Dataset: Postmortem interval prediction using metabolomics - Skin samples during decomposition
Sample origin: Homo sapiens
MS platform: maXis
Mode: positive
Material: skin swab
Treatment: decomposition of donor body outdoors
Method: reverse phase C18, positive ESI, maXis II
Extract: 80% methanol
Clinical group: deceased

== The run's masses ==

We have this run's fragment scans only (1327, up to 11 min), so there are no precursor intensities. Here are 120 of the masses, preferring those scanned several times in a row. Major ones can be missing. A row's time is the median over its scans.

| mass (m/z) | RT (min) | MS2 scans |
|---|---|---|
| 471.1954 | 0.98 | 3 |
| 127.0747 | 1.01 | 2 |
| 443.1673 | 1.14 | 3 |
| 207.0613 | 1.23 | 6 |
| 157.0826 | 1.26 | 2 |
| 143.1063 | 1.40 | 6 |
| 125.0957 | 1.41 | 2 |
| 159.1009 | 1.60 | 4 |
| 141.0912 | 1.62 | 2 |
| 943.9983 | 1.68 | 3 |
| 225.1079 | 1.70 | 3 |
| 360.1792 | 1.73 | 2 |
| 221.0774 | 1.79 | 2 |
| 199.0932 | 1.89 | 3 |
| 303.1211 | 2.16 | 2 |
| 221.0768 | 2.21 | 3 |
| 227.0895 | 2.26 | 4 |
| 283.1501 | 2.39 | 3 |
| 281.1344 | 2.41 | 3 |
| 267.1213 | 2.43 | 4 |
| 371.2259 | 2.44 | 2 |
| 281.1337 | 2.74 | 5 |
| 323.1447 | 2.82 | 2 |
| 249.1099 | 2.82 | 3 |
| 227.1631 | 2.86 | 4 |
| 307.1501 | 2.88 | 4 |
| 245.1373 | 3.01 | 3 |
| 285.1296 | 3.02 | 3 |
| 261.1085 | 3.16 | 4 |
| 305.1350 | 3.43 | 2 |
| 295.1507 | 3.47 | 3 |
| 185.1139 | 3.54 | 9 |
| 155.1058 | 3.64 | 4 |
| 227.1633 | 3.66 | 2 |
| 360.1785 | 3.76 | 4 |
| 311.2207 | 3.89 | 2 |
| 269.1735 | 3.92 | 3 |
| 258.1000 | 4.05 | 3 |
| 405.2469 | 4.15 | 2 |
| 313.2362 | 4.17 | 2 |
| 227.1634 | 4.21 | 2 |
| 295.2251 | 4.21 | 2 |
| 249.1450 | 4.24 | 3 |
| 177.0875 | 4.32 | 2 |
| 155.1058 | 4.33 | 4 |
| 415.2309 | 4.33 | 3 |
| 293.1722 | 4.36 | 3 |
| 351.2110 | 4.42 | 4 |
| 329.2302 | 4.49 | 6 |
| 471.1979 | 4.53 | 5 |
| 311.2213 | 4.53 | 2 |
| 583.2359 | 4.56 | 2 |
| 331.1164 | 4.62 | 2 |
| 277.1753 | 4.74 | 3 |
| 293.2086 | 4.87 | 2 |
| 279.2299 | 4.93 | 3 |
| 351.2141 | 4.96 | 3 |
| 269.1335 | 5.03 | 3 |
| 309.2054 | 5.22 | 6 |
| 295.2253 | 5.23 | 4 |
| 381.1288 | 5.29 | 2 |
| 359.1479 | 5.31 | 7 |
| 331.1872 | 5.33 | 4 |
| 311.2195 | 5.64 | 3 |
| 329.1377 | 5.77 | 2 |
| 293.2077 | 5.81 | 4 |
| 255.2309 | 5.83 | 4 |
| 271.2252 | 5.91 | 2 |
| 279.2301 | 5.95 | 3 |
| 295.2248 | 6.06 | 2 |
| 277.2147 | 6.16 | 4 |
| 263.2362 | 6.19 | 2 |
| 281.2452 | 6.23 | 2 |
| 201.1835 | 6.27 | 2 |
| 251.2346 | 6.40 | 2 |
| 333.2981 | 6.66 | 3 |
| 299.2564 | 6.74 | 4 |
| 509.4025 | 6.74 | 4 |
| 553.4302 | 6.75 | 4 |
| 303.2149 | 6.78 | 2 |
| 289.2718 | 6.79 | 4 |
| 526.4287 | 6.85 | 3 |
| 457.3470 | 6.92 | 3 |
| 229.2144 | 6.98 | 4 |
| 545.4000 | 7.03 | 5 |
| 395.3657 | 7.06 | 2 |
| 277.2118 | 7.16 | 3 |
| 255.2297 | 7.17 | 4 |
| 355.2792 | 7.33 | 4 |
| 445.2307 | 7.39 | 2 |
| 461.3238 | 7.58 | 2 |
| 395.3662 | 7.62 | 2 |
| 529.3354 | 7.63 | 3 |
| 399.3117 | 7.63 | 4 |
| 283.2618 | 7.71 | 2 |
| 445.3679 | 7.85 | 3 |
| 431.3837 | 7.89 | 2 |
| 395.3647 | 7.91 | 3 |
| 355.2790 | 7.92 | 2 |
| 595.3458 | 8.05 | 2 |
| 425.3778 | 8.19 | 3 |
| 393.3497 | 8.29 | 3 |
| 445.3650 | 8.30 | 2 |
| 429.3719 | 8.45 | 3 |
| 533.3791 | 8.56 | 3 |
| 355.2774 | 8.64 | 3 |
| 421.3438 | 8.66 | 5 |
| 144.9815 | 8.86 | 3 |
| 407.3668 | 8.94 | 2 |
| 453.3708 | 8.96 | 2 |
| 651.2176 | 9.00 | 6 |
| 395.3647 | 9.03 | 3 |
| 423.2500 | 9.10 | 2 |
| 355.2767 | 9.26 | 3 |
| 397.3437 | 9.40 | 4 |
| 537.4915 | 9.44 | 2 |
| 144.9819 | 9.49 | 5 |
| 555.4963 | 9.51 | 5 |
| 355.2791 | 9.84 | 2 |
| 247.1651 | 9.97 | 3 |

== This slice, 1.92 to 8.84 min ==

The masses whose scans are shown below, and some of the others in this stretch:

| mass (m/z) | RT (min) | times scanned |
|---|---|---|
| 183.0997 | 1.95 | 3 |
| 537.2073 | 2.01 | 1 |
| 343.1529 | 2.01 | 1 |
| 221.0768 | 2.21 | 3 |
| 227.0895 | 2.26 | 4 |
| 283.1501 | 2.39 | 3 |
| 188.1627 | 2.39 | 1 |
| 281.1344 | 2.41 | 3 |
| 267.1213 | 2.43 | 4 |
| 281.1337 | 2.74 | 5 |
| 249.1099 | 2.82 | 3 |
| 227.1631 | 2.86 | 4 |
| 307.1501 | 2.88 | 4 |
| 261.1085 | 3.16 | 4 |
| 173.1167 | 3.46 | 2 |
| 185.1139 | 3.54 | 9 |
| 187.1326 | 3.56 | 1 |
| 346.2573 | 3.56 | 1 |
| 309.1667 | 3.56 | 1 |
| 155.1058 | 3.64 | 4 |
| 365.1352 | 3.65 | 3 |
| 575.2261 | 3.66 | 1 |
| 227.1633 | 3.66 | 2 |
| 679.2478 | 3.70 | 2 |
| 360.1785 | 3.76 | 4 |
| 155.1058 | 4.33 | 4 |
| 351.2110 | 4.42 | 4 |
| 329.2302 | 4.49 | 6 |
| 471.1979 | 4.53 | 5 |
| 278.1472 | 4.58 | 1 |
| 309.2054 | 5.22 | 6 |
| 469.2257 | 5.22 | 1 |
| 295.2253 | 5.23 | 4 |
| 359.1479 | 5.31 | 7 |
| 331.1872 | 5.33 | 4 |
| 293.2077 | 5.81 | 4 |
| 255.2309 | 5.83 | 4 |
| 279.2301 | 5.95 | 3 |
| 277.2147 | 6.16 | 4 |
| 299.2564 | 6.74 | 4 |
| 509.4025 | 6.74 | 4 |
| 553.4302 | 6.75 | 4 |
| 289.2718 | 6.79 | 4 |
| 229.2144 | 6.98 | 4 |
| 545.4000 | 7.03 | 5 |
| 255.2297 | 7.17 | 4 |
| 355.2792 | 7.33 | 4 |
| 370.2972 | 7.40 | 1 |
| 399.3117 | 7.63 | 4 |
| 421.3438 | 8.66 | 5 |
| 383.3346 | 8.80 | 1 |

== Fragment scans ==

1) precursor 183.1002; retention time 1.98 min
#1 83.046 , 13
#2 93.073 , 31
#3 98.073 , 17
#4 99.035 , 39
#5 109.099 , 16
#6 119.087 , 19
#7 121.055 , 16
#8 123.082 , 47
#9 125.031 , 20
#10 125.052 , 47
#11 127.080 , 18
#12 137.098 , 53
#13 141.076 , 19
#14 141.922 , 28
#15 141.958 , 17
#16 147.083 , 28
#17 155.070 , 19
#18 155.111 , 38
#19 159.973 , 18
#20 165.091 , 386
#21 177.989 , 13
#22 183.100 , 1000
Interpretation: Ion C10H15O3+, likely [M+H]+ of C10H14O3; structure open. Confidence 0.87.
Annotated peaks: 183.100 C10H15O3+ (precursor); 165.091 C10H13O2+; 155.070 C8H11O3+; 119.087 C9H11+

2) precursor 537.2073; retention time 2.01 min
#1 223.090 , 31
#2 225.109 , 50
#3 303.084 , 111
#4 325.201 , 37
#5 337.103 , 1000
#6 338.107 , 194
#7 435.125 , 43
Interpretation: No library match. No confident formula.

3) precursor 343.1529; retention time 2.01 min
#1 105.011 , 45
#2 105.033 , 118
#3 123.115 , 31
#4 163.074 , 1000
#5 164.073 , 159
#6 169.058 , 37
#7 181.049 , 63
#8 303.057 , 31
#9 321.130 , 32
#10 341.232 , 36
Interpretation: Tentatively Di(propylene glycol) dibenzoate, CC(COCC(C)OC(=O)c1ccccc1)OC(=O)c1ccccc1 (C20H22O5, [M+H]+). A better scan would help confirm this. Confidence 0.51.
Annotated peaks: 181.049 C9H9O4+; 163.074 C10H11O2+; 105.033 C7H5O+
Structure candidates for C20H22O5 [M+H]+, most likely first: Di(propylene glycol) dibenzoate, CC(COCC(C)OC(=O)c1ccccc1)OC(=O)c1ccccc1: 0.51; 3-(3-benzoyloxypropoxy)propyl benzoate, O=C(OCCCOCCCOC(=O)c1ccccc1)c1ccccc1: 0.07; 2-(2-benzoyloxypropoxy)propyl benzoate, CC(COC(=O)c1ccccc1)OCC(C)OC(=O)c1ccccc1: 0.06; something else: 0.36

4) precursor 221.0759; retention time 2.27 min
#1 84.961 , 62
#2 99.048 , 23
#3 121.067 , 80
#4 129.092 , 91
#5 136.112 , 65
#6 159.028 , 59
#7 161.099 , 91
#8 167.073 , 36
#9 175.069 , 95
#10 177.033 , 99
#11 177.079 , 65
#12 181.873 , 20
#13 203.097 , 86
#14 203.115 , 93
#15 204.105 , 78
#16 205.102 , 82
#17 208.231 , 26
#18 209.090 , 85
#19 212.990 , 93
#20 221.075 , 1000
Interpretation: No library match. No confident formula.

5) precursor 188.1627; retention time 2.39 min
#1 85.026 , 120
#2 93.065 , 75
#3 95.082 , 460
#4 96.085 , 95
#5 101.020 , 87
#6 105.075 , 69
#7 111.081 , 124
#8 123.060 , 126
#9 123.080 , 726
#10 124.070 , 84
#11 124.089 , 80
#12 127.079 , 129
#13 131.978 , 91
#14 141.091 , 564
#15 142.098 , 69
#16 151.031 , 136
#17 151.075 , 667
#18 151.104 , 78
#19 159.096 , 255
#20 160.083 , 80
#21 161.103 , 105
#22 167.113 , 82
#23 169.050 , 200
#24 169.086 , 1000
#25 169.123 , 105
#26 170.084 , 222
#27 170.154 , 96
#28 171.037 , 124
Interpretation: The ion is C10H22NO2+. A better scan would help confirm this.

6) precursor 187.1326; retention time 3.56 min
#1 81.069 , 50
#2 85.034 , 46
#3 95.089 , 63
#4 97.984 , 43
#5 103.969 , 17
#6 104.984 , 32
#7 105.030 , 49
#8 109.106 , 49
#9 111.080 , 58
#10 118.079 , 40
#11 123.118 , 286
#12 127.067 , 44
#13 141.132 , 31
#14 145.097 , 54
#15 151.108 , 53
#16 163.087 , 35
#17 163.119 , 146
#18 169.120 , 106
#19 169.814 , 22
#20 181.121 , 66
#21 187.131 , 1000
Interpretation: Ion formula probably C10H19O3+.

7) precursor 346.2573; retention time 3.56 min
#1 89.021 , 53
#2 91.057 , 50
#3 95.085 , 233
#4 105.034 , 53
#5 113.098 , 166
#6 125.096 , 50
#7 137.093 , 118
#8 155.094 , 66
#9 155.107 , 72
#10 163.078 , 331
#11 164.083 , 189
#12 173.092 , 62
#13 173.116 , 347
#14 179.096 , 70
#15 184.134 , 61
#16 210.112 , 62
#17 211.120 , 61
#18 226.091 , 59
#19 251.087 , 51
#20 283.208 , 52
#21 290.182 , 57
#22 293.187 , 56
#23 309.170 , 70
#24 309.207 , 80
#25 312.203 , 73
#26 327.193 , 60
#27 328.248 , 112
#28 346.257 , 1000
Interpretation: Ion formula probably C18H36NO5+. A better scan would help confirm this.

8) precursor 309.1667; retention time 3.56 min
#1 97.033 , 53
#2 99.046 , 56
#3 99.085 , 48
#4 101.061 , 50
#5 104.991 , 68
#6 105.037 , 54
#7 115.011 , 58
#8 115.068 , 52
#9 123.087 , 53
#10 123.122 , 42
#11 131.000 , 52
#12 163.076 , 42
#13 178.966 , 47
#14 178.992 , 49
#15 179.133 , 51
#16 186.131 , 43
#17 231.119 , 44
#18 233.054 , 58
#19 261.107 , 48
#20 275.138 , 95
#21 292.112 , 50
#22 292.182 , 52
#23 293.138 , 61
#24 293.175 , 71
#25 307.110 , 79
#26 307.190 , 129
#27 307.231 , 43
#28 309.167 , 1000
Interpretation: Ion formula probably C17H25O5+. This spectrum alone may not be enough to confirm it.

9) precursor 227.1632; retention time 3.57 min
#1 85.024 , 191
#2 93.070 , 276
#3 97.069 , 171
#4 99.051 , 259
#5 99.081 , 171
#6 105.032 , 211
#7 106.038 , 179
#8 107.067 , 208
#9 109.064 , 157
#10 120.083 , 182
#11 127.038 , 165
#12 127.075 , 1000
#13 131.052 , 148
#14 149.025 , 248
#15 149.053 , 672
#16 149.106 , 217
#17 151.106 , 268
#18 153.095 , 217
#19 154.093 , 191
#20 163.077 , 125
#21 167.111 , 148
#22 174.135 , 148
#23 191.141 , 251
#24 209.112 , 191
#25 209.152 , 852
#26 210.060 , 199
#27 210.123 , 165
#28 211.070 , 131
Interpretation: Ion formula probably C13H23O3+.

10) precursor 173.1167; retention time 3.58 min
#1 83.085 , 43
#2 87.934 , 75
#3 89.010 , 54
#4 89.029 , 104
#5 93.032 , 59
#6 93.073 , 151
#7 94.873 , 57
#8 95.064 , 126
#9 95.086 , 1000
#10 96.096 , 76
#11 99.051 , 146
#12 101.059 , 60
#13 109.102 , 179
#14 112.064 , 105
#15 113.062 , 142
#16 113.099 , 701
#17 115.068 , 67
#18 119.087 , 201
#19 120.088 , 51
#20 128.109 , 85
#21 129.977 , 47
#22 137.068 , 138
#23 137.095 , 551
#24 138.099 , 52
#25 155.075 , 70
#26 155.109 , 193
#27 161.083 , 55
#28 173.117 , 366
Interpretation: Ion C9H17O3+, likely [M+H]+ of C9H16O3; structure open. A better scan would help confirm this. Confidence 0.77.
Annotated peaks: 173.117 C9H17O3+ (precursor); 137.095 C9H13O+; 119.087 C9H11+; 109.102 C8H13+; 101.059 C5H9O2+; 95.086 C7H11+; 93.032 C6H5O+; 83.085 C6H11+

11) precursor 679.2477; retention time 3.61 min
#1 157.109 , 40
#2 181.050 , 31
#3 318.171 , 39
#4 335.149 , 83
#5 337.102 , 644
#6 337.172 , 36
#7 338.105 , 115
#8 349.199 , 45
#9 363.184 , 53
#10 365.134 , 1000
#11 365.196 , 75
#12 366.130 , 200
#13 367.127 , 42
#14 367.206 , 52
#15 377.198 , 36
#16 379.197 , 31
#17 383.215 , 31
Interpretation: Ion formula probably C35H35N8O5S+. A better scan would help confirm this. Confidence 0.71.
Annotated peaks: 157.109 C6H13N4O+
Structure candidates for C35H34N8O5S [M+H]+, most likely first: [C-]#[N+]C(=Cc1cc2c(s1)-c1ccc(N(C)CCOC(=O)NCc3ccc(COc4nc(N)nc5nc[nH]c45)cc3)cc1C2(C)C)C(=O)OC: 0.18; COC(=O)C(C#N)=Cc1cc2c(s1)-c1ccc(N(C)CCOC(=O)NCc3ccc(COc4nc(N)nc5nc[nH]c45)cc3)cc1C2(C)C: 0.10; something else: 0.72

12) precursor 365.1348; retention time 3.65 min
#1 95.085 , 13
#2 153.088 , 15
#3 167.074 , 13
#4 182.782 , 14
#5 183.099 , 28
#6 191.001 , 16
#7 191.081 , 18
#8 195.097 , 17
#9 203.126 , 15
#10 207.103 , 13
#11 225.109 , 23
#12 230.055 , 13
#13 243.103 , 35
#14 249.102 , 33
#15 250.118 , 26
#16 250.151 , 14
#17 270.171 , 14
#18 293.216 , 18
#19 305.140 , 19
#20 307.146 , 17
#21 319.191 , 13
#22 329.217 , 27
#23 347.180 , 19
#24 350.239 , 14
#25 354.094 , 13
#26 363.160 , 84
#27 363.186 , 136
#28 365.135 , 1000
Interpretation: Ion formula probably C20H22NaO5+. Another ion of the same compound would help confirm this.

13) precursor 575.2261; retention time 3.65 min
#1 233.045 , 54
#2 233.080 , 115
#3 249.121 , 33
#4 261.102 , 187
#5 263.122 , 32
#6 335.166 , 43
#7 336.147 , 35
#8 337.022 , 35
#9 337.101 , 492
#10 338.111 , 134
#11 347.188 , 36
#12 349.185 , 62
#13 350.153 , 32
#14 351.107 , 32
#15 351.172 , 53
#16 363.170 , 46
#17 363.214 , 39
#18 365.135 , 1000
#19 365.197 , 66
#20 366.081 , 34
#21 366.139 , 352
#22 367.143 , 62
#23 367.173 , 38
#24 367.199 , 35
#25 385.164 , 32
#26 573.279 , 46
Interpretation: Ion formula probably C31H36NaO9+. A better scan would help confirm this. Confidence 0.74.
Annotated peaks: 363.170 C25H24NaO+; 337.101 C18H18NaO5+

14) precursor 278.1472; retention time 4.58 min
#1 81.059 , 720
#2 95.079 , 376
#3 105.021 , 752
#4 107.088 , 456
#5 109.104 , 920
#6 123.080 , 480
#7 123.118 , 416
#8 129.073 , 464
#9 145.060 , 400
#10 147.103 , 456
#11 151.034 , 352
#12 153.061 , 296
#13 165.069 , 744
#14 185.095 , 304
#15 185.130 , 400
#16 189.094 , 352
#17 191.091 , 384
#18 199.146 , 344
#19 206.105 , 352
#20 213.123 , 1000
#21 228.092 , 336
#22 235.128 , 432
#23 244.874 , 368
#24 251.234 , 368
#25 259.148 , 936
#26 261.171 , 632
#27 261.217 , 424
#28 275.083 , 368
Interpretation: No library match. No confident formula. Small ions: 145.060 C5H9N2O3+, 123.118 C9H15+.

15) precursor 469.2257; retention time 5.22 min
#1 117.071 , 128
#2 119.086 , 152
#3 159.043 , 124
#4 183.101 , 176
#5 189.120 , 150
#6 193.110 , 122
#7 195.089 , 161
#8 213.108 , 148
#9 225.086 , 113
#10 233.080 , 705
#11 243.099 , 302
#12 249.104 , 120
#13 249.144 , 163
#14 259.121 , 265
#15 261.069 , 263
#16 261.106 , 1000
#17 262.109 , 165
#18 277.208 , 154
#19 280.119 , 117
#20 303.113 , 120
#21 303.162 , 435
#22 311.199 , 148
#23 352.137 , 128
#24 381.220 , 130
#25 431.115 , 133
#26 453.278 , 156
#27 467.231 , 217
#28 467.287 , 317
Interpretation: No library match. No confident formula. Small ions: 119.086 C9H11+.

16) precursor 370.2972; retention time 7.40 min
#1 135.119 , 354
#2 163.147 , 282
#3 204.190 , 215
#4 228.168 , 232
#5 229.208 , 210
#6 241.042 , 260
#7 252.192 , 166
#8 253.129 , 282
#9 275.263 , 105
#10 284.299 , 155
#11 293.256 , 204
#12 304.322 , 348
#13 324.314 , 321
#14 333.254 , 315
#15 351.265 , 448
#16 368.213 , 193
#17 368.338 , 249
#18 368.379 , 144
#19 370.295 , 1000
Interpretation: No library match. No confident formula. Neutral losses: C3H2O3 to 284.299. Small ions: 135.119 C10H15+.

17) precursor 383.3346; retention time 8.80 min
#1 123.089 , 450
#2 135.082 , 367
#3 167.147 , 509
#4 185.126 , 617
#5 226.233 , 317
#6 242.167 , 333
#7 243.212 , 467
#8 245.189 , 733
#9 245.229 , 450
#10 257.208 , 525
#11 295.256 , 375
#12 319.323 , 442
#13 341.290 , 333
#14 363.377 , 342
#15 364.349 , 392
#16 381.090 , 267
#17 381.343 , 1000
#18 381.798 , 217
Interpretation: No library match. No confident formula. Neutral losses: C3H6 to 341.290, CH2O2 + H2O to 319.323.

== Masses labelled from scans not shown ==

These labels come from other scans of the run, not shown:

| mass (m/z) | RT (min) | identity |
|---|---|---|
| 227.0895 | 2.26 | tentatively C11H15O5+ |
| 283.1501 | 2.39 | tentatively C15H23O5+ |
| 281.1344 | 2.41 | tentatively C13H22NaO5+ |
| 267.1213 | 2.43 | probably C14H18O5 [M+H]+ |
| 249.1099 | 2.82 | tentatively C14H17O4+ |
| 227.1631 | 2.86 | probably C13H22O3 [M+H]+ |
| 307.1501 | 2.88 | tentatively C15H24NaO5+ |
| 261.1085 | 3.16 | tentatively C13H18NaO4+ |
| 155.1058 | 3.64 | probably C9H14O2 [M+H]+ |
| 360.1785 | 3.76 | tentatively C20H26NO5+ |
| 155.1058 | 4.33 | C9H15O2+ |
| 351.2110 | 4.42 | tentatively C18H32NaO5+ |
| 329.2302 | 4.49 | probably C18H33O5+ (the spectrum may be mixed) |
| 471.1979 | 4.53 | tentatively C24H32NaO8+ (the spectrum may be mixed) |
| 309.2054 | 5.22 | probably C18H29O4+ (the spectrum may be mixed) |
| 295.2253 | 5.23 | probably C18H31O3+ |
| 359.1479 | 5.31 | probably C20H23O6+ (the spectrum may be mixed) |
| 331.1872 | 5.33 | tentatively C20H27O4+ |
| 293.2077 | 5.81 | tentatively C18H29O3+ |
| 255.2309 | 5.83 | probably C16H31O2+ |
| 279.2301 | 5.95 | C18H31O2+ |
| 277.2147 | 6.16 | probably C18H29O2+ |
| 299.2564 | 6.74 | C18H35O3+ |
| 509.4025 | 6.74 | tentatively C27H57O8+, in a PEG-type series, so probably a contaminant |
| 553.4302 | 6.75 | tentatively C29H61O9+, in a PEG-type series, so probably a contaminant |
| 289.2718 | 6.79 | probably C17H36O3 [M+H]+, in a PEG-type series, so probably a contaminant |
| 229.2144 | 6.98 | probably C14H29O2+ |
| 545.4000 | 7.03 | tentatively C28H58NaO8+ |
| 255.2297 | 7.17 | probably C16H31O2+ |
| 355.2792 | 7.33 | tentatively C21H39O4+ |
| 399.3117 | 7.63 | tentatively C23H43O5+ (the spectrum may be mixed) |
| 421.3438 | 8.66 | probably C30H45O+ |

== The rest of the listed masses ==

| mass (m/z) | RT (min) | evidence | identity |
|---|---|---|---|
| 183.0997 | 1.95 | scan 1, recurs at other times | probably C10H14O3 [M+H]+ (perhaps background, or a peak's tail) |
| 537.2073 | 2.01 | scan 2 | unassigned |
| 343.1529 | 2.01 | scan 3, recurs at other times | tentatively Di(propylene glycol) dibenzoate, C20H22O5 [M+H]+, usually a lab contaminant (perhaps background, or a peak's tail) |
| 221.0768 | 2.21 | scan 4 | unassigned |
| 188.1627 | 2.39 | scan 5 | probably C10H22NO2+ |
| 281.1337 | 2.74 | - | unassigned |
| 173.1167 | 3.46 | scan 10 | probably C9H16O3 [M+H]+ |
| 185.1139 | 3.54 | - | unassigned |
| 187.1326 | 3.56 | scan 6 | tentatively C10H19O3+ |
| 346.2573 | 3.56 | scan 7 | tentatively C18H36NO5+ |
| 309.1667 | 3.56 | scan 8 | tentatively C17H25O5+ |
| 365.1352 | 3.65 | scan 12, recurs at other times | tentatively C20H22NaO5+ (perhaps background, or a peak's tail) |
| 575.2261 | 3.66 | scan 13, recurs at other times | tentatively C31H36NaO9+ (perhaps background, or a peak's tail) |
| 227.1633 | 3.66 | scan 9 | tentatively C13H23O3+ |
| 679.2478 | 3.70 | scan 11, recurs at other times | tentatively C35H35N8O5S+ (perhaps background, or a peak's tail) |
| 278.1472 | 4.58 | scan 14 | unassigned |
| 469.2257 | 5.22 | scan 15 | unassigned |
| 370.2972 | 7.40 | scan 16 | unassigned |
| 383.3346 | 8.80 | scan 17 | unassigned |